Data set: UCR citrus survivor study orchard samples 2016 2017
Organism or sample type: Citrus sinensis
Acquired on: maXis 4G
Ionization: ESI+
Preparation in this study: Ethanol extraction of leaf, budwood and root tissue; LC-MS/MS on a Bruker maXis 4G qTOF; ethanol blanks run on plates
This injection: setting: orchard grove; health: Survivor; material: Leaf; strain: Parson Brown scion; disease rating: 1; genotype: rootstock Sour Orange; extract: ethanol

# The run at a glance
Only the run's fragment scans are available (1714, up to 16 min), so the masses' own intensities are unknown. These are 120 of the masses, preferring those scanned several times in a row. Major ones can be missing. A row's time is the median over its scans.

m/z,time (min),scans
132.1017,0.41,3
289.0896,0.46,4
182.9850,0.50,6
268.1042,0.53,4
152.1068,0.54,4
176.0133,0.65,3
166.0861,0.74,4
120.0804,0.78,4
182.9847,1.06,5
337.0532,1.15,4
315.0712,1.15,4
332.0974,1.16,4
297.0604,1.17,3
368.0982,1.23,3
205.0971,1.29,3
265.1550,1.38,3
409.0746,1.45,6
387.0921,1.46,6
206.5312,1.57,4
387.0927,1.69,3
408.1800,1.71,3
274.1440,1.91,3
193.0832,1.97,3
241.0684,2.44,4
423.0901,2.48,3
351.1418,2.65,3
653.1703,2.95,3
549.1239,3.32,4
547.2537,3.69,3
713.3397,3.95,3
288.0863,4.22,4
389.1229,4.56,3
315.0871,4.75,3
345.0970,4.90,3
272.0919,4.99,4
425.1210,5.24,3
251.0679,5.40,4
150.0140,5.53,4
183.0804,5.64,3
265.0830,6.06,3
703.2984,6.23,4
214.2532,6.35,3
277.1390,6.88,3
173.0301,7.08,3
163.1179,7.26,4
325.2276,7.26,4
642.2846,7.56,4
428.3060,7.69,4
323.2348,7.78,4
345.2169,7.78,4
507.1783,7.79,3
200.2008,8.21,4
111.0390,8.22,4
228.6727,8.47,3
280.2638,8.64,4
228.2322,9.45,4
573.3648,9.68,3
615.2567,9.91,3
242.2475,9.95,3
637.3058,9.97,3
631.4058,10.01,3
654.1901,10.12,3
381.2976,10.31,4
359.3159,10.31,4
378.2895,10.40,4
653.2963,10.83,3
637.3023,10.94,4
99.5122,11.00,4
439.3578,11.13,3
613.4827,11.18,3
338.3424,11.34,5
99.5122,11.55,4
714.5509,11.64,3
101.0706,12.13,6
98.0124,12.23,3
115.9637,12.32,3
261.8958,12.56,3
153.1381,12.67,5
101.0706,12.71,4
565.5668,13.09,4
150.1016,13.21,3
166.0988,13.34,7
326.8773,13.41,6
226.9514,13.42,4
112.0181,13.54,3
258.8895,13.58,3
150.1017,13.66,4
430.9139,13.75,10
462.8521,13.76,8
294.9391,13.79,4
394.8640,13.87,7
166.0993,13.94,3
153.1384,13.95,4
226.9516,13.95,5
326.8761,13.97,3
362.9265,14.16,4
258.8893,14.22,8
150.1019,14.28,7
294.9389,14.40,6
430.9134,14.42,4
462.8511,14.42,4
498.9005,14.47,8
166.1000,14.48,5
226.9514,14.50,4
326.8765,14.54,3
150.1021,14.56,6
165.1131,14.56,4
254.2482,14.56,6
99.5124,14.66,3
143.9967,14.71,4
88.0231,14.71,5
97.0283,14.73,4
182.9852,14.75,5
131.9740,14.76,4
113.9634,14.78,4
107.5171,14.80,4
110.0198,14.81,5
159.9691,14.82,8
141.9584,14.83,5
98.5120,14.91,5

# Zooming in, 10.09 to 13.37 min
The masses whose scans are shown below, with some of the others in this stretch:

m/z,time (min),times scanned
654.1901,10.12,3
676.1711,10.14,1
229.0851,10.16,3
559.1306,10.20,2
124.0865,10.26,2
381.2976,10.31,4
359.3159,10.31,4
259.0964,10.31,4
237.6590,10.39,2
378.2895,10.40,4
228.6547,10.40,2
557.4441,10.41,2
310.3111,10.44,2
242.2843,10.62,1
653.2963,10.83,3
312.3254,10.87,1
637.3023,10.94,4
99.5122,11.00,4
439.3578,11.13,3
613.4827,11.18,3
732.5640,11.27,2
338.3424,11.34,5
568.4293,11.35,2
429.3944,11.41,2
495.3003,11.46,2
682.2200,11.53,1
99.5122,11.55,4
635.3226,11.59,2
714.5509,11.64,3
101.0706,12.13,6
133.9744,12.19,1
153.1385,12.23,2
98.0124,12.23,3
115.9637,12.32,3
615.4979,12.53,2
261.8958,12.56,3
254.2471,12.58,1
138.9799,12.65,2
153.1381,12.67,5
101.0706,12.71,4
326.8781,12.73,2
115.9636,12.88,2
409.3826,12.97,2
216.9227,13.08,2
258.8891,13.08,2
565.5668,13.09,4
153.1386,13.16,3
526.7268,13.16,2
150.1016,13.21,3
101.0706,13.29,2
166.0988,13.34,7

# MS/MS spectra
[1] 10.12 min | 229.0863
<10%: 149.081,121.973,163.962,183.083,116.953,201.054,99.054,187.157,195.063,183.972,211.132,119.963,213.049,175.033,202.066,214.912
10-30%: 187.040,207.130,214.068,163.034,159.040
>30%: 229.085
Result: The ion is C14H13O3+.

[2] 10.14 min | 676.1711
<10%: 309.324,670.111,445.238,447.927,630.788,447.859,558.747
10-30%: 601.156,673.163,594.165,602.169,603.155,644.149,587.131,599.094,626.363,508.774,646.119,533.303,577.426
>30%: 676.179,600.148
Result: Precursor loses C2H2O3 to 602.169. Formula candidates: C27H34NO19+, score 0.30.

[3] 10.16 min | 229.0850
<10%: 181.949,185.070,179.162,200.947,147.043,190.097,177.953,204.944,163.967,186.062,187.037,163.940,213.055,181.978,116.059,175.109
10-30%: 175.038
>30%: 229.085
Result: The ion is C14H13O3+. This scan alone may not settle the call.

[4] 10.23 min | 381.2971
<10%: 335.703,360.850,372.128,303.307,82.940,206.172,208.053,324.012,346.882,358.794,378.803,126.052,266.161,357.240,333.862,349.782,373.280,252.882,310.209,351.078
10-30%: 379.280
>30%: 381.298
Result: Best ion formula, uncertain: C23H41O4+. This scan alone may not settle the call.

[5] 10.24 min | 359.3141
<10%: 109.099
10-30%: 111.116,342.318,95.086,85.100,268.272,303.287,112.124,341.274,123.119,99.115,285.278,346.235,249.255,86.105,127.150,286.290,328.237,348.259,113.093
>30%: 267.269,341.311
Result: The ion is C21H43O4+. Much of the strong signal is not assigned to this ion.

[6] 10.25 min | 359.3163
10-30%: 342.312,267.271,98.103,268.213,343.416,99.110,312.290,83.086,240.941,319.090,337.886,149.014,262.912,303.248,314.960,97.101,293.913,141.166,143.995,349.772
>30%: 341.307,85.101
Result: Likely formula C21H42O4 ([M+H]+, ion C21H43O4+).

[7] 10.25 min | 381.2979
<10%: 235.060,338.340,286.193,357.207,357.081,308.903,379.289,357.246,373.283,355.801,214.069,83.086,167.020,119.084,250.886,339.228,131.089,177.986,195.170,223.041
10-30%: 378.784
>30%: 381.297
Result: Elutes with scan 6, and together they fit one molecule, C21H42O4, as [M+H]+ there and [M+Na]+ here. Going by this scan only: Best ion formula, uncertain: C23H41O4+. This scan alone may not settle the call.

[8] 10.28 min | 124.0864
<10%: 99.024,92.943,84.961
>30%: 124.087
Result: Best ion formula, uncertain: C6H10N3+.

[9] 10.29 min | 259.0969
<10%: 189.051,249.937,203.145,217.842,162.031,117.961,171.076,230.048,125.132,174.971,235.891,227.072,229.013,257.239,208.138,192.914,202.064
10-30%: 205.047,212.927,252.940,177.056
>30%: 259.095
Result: Best ion formula, uncertain: C15H15O4+.

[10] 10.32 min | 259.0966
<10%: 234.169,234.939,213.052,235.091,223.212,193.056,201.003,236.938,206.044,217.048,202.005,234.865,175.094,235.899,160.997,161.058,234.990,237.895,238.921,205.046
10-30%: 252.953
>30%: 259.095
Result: The ion is C15H15O4+. This scan alone may not settle the call.

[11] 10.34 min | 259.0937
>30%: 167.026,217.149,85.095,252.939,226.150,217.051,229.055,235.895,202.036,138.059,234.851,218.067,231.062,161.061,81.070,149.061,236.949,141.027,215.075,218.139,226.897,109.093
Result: Precursor loses C2H4 to 231.062. Low-mass fragments fit 81.070 C6H9+.

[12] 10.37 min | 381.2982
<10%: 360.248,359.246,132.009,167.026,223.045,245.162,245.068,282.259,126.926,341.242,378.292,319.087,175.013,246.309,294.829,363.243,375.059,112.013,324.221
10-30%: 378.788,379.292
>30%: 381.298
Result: Appears at about the same time as scan 6, and together they fit one molecule, C21H42O4, as [M+H]+ there and [M+Na]+ here. So this ion is probably C21H42NaO4+.

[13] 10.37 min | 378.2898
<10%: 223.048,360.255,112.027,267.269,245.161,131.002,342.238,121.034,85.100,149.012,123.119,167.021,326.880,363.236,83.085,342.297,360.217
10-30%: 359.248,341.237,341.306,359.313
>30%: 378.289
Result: Low-mass fragments fit 85.100 C6H13+, 83.085 C6H11+.

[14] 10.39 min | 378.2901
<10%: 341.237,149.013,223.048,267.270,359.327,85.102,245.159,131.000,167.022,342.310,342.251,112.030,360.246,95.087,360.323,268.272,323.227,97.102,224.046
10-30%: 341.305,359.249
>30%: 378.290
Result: Low-mass fragments fit 97.102 C7H13+, 95.087 C7H11+, 85.102 C6H13+.

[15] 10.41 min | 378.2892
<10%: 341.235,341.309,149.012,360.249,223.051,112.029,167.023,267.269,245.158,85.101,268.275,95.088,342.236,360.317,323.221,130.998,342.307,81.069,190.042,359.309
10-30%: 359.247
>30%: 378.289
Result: Low-mass fragments fit 85.101 C6H13+.

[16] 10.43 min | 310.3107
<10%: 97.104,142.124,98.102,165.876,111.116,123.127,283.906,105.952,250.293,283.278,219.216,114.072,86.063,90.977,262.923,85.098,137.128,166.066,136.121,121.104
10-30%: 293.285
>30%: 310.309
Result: Best ion formula, uncertain: C20H40NO+.

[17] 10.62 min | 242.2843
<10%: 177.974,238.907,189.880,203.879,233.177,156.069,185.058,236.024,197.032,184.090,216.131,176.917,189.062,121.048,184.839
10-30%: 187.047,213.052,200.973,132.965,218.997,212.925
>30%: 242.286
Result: Best ion formula, uncertain: C16H36N+.

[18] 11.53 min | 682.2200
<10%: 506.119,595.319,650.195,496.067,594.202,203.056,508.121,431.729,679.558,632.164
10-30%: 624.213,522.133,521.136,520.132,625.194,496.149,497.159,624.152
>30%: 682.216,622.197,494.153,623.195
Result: Precursor loses CH4O to 650.195, C2H4O2 to 622.197.

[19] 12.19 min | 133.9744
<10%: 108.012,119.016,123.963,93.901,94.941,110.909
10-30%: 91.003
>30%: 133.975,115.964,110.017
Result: Likely inorganic or metal-containing ion. Estimated probability 0.80.

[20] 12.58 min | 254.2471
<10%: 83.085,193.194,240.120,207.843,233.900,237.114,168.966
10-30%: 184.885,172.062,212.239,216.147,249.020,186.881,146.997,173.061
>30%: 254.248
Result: Best ion formula, uncertain: C16H32NO+. This scan alone may not settle the call.

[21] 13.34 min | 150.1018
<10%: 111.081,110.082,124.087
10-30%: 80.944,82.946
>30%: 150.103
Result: Best ion formula, uncertain: C8H12N3+. This scan alone may not settle the call.

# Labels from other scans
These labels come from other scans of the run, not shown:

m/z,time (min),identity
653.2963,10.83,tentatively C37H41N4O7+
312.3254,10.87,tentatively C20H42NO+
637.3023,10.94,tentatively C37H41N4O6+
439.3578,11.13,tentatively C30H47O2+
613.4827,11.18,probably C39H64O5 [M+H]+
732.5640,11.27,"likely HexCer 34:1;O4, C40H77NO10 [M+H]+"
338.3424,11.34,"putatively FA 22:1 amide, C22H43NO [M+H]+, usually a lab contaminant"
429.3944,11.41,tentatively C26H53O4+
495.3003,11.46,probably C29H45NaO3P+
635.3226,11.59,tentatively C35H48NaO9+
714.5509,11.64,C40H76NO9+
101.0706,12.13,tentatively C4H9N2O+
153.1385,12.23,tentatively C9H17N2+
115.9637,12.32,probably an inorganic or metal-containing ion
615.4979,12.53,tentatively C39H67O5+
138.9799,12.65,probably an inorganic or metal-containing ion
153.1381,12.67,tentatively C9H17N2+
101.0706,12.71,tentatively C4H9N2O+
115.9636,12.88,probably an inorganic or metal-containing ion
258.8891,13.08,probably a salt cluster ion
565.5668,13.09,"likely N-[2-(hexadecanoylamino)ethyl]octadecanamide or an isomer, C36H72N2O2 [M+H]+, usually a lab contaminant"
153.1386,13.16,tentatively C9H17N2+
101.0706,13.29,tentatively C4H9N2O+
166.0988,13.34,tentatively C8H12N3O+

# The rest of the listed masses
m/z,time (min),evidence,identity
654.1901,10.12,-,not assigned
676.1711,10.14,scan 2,not assigned
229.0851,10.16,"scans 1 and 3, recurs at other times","probably C14H13O3+ (perhaps background, or a peak's tail)"
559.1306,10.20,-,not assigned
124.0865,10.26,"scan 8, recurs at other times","tentatively C6H10N3+ (perhaps background, or a peak's tail)"
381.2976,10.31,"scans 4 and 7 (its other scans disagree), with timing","tentatively C23H41O4+, though it may just be [M+Na]+ of the molecule that gives 359.3159 (C21H42O4)"
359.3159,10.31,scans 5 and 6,probably C21H42O4 [M+H]+
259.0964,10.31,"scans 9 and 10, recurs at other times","tentatively C15H15O4+ (perhaps background, or a peak's tail)"
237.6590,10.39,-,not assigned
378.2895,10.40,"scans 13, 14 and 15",not assigned
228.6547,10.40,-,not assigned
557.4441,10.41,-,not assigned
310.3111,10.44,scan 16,tentatively C20H40NO+
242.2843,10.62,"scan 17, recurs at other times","tentatively C16H36N+ (perhaps background, or a peak's tail)"
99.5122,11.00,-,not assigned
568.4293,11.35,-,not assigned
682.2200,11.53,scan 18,not assigned
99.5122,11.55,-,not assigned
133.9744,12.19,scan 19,probably an inorganic or metal-containing ion
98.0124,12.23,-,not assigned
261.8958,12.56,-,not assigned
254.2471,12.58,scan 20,tentatively C16H32NO+
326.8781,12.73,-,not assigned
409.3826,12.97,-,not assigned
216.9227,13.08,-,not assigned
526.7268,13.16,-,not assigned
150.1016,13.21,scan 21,tentatively C8H12N3+